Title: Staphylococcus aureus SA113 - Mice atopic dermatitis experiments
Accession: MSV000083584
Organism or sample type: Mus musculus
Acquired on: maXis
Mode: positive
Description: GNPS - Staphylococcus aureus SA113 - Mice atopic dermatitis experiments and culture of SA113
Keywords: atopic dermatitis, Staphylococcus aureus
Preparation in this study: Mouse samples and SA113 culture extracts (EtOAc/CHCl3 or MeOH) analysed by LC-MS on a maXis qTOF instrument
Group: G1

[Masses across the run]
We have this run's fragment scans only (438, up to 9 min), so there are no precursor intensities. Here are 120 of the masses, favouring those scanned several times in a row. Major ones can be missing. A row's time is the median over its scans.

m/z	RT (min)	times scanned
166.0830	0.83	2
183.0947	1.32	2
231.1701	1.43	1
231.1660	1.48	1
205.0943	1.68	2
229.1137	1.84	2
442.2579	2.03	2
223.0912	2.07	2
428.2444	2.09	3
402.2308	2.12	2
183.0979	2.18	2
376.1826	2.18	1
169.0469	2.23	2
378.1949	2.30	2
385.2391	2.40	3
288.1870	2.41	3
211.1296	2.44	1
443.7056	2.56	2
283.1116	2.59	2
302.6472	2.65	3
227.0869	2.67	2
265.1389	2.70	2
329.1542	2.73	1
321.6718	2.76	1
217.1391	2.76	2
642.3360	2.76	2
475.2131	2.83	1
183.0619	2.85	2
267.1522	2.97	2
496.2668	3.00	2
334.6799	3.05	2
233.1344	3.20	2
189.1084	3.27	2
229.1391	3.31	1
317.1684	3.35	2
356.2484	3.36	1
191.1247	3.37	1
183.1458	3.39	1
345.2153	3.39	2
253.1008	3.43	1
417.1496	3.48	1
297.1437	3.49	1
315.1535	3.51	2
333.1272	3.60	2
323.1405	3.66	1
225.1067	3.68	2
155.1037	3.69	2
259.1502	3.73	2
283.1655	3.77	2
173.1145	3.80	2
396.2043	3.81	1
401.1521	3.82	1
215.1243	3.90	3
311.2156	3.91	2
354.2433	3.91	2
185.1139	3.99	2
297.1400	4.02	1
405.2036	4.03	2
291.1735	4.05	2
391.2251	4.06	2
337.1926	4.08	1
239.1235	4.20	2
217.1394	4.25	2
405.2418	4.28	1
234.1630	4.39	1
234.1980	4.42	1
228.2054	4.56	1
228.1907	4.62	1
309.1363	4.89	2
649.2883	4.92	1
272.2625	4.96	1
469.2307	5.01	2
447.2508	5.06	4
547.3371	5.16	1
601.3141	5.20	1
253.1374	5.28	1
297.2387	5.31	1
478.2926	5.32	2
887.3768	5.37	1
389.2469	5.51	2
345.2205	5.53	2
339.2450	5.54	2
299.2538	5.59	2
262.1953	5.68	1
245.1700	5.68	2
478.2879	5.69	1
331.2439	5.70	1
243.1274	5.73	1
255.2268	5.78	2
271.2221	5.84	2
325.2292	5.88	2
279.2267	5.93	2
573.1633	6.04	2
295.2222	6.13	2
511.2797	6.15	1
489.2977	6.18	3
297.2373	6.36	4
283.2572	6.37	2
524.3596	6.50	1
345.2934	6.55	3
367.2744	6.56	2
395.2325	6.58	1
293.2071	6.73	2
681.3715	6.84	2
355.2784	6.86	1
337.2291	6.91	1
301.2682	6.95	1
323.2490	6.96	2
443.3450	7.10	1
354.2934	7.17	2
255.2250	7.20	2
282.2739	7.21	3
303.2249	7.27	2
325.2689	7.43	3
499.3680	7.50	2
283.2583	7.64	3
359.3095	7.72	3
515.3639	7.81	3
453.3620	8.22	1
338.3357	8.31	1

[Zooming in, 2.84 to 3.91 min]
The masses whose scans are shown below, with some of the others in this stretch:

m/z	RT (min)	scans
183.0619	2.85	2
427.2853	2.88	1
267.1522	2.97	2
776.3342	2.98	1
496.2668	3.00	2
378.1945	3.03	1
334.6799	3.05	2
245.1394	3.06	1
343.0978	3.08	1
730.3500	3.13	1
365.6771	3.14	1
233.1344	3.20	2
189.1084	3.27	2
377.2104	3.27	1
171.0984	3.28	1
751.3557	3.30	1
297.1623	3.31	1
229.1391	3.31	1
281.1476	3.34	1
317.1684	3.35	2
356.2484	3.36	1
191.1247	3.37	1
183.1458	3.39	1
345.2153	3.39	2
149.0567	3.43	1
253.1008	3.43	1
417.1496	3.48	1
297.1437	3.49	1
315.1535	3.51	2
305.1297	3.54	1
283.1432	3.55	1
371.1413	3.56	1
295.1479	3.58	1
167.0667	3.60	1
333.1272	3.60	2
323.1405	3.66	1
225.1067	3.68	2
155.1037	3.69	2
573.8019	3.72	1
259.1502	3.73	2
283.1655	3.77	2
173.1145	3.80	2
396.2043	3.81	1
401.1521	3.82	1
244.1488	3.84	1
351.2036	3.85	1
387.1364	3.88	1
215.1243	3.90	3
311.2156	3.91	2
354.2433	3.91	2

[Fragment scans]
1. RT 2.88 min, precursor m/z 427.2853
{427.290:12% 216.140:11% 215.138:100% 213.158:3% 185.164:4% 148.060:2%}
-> Ion C21H39N4O5+, likely [M+H]+ of C21H38N4O5; structure open. Confidence 0.97. Likely class: Polypeptides.
Ranked candidates for C21H38N4O5 [M+H]+:
CC(C)CC(NC(=O)C(N)C(C)C)C(=O)N1CCCC1C(=O)NC(C(=O)O)C(C)C 20%
CCC(C)C(NC(=O)C(N)C(C)C)C(=O)N1CCCC1C(=O)NC(C(=O)O)C(C)C (in silico) 8%
something else 72%
Peak assignments:
m/z 427.290 C21H39N4O5+ precursor
m/z 215.138 C10H19N2O3+
m/z 185.164 C10H21N2O+

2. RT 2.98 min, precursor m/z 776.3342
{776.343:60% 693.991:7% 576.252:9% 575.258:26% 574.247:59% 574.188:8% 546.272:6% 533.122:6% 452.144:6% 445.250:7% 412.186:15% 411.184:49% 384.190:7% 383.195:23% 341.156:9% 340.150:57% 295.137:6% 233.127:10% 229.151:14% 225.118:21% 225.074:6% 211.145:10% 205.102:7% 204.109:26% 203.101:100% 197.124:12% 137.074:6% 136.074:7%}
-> Ion C35H50N7O13+, likely [M+H]+ of C35H49N7O13; structure open. Confidence 0.90.
Ranked candidates for C35H49N7O13 [M+H]+:
CC(C)CC(NC(=O)C1CCC(=O)N1)C(=O)NC(CC(=O)O)C(=O)NC(C)C(=O)NC(Cc1ccc(O)cc1)C(=O)N1CCCC1C(=O)NC(CO)C(=O)O (in silico) 10%
something else 90%
Peak assignments:
m/z 776.343 C35H50N7O13+ precursor
m/z 211.145 C11H19N2O2+
m/z 205.102 C16H13+
m/z 204.109 C6H14N5O3+
m/z 197.124 C5H17N4O4+

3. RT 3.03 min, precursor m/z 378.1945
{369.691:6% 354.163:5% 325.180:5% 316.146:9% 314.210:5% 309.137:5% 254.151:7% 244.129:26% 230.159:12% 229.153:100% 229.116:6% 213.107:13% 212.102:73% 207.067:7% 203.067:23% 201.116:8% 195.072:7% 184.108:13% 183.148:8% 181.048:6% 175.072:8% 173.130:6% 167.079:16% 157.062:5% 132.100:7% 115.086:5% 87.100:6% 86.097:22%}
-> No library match. No formula scored well. Low-mass fragments fit 115.086 C5H11N2O+, 86.097 C5H12N+.

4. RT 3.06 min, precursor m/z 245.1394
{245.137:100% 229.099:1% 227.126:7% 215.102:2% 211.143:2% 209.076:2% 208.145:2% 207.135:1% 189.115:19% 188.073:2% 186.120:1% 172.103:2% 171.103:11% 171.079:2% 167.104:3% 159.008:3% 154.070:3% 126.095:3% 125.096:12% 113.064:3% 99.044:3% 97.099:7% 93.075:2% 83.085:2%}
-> Best ion formula, uncertain: C12H21O5+. This scan alone may not settle the call.

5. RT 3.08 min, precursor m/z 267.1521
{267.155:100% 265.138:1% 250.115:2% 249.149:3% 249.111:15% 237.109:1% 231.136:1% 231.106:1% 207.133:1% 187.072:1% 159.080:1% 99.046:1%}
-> The ion is C13H24NaO4+.

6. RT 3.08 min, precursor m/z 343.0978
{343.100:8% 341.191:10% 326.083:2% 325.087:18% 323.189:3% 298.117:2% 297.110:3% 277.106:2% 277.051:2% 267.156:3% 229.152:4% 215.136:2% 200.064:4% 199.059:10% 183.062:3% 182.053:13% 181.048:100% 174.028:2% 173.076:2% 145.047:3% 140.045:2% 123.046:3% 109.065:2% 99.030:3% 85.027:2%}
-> Best ion formula, uncertain: C15H19O9+. This scan alone may not settle the call. Much of the strong signal is not assigned to this ion.

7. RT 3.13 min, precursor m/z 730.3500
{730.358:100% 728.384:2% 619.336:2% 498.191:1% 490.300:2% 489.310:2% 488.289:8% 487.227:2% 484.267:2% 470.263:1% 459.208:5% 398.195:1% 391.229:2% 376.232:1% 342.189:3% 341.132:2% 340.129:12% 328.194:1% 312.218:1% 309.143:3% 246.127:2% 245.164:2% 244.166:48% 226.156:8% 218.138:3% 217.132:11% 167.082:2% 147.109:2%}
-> Ion C35H52N7O8S+, likely [M+H]+ of C35H51N7O8S; structure open. Confidence 0.82. Likely class: Carboxylic acids and derivatives.
Peak assignments:
m/z 730.358 C35H52N7O8S+ precursor
m/z 244.166 C11H22N3O3+
m/z 226.156 C11H20N3O2+
m/z 167.082 C8H11N2O2+

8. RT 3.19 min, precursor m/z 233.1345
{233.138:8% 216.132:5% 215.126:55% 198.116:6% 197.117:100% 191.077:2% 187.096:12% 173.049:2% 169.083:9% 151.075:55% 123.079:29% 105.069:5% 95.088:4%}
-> Ion C11H21O5+, likely [M+H]+ of C11H20O5; structure open. Confidence 0.80.
Peak assignments:
m/z 233.138 C11H21O5+ precursor
m/z 197.117 C11H17O3+
m/z 187.096 C9H15O4+
m/z 151.075 C9H11O2+
m/z 123.079 C8H11O+
m/z 105.069 C8H9+

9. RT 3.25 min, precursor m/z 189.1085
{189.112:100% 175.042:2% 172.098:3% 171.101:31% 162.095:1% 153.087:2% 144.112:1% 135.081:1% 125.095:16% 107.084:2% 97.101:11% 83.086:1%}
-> Ion C9H17O4+, likely [M+H]+ of C9H16O4; structure open. Confidence 0.83.
Ranked candidates for C9H16O4 [M+H]+:
Azelaic acid, O=C(O)CCCCCCCC(=O)O 23%
something else 77%
Peak assignments:
m/z 189.112 C9H17O4+ precursor
m/z 171.101 C9H15O3+
m/z 125.095 C8H13O+
m/z 107.084 C8H11+
m/z 97.101 C7H13+

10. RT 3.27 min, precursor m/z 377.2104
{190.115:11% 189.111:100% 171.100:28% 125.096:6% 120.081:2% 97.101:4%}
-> Elutes with scan 9, and the two masses fit one molecule, C9H16O4, as [M+H]+ there and [2M+H]+ here. That would make the ion C18H33O8+.
Peak assignments:
m/z 189.111 C9H17O4+
m/z 171.100 C9H15O3+
m/z 125.096 C8H13O+
m/z 97.101 C7H13+

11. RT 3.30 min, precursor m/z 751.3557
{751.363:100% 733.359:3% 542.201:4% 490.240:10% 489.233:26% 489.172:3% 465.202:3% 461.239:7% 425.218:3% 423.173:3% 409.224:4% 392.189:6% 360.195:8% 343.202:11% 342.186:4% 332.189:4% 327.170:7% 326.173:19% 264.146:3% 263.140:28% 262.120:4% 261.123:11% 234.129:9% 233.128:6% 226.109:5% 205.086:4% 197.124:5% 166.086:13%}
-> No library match. No formula scored well.

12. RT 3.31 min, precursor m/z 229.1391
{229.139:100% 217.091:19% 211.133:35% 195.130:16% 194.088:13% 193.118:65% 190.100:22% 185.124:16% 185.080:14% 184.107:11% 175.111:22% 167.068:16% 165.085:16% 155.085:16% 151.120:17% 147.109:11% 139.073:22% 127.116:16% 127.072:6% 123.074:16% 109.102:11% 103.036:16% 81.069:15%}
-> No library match. No formula scored well. Neutral losses: 3 H2O to 175.111. Low-mass fragments fit 109.102 C8H13+.

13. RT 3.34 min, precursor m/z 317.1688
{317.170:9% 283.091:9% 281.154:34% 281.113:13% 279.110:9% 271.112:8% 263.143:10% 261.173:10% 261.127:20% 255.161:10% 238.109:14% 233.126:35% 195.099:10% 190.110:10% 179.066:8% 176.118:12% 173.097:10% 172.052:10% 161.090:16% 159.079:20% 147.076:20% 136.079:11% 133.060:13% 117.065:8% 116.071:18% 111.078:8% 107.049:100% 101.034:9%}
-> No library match. No formula scored well. Low-mass fragments fit 117.065 C4H9N2O2+, 116.071 C5H10NO2+, 101.034 C3H5N2O2+.

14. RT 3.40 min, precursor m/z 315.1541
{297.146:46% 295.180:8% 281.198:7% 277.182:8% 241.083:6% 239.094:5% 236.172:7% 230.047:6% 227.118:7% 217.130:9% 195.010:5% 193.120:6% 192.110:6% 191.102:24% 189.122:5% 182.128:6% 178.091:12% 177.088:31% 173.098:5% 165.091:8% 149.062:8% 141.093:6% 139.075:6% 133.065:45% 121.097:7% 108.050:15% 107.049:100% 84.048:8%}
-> Best ion formula, uncertain: C19H23O4+. Confidence 0.53.
Peak assignments:
m/z 173.098 C12H13O+
m/z 165.091 C10H13O2+
m/z 139.075 C8H11O2+
m/z 133.065 C9H9O+
m/z 107.049 C7H7O+

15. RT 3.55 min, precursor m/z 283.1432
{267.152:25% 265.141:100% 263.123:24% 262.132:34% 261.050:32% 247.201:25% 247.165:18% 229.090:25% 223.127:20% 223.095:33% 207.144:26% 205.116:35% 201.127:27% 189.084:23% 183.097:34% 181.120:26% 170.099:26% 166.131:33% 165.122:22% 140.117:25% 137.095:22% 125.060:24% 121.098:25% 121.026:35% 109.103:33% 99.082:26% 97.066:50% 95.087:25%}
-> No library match. No formula scored well. Neutral losses: C2H4O2 to 223.127. Low-mass fragments fit 95.087 C7H11+.

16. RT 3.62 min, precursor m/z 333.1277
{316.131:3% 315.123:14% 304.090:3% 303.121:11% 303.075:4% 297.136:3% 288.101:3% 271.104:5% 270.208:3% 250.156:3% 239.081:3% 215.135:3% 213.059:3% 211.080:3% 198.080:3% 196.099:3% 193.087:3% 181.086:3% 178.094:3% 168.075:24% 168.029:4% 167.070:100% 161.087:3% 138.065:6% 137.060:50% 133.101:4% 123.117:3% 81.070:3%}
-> Possibly a dimer of the ion at 167.070. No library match. No formula scored well. Neutral losses: CH2O to 303.121.

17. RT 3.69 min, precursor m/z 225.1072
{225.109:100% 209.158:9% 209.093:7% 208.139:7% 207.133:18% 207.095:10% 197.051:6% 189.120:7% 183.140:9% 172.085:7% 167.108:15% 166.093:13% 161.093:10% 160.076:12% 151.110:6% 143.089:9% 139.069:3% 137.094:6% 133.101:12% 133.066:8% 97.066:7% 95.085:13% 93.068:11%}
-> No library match. No formula scored well. Neutral losses: CH2O2 + H2O to 161.093, C2H2O3 to 151.110, C5H8O4 to 93.068. Low-mass fragments fit 97.066 C6H9O+.

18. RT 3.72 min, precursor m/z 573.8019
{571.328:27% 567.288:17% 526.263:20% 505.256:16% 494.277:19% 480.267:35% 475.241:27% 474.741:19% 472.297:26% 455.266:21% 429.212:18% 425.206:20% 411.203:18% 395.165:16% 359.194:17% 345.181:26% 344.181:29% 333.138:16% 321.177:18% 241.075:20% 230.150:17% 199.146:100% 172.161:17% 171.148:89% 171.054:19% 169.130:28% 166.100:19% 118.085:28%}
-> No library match. No formula scored well. Low-mass fragments fit 118.085 C5H12NO2+.

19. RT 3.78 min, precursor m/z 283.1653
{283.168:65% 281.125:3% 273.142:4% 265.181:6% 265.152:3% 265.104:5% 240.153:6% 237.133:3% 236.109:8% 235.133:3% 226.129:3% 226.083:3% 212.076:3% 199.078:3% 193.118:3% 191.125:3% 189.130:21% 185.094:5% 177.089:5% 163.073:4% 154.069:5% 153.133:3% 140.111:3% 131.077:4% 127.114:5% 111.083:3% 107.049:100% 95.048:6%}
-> The ion is C19H23O2+. This scan alone may not settle the call. Confidence 0.92.
Peak assignments:
m/z 283.168 C19H23O2+ precursor
m/z 189.130 C13H17O+
m/z 107.049 C7H7O+
m/z 95.048 C6H7O+

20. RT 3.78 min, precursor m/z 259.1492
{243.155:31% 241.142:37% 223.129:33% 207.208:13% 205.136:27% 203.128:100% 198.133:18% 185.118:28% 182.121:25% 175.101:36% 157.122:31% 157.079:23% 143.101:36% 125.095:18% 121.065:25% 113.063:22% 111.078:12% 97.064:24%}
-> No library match. No formula scored well. Neutral losses: H2O to 241.142, 2 H2O to 223.129.

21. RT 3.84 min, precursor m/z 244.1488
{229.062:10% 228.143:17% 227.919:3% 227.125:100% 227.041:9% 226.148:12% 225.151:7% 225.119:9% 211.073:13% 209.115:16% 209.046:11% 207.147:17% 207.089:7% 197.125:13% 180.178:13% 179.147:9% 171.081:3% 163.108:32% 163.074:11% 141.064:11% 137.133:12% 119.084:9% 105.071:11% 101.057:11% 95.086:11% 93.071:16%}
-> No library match. No formula scored well. Neutral losses: NH3 to 227.125, H2O + NH3 to 209.115. Low-mass fragments fit 93.071 C7H9+.

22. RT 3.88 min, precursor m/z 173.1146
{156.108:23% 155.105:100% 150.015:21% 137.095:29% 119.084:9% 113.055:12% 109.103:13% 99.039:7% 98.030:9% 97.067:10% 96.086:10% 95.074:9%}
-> Best ion formula, uncertain: C9H17O3+. This scan alone may not settle the call.

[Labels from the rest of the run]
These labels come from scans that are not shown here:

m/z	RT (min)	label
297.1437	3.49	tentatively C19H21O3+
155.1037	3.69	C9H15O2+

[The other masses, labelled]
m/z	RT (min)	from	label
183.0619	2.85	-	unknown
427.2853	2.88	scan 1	probably C21H38N4O5 [M+H]+
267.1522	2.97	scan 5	probably C13H24NaO4+
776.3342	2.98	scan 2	probably C35H49N7O13 [M+H]+
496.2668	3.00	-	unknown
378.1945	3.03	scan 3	unknown
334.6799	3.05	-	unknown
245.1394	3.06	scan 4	tentatively C12H21O5+
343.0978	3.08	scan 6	tentatively C15H19O9+ (the spectrum may be mixed)
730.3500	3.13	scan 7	probably C35H51N7O8S [M+H]+
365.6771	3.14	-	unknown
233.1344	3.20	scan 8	probably C11H20O5 [M+H]+
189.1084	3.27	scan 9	probably C9H16O4 [M+H]+
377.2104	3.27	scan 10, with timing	probably [2M+H]+ of the molecule that gives 189.1084 (C9H16O4)
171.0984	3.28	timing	probably [M+H-H2O]+ of the molecule that gives 189.1084 (C9H16O4)
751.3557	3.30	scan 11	unknown
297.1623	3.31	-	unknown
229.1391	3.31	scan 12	unknown
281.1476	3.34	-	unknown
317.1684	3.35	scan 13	unknown
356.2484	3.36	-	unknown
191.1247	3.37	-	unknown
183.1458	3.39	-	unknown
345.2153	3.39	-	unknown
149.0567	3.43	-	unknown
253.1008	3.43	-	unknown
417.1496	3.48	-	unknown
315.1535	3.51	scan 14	tentatively C19H23O4+
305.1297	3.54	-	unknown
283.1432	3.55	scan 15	unknown
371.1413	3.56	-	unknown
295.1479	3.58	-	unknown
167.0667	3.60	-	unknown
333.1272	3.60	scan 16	unknown
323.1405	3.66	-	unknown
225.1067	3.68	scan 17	unknown
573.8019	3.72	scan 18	unknown
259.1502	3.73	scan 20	unknown
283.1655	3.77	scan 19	probably C19H23O2+
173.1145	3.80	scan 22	tentatively C9H17O3+
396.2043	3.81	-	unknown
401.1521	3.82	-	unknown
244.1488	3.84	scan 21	unknown
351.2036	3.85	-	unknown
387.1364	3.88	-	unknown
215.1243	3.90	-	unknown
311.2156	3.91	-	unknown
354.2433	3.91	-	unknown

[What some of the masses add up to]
- At 3.27 min, 3 masses probably come from one molecule, C9H16O4: 189.1084 [M+H]+, 171.0984 [M+H-H2O]+ and 377.2104 [2M+H]+.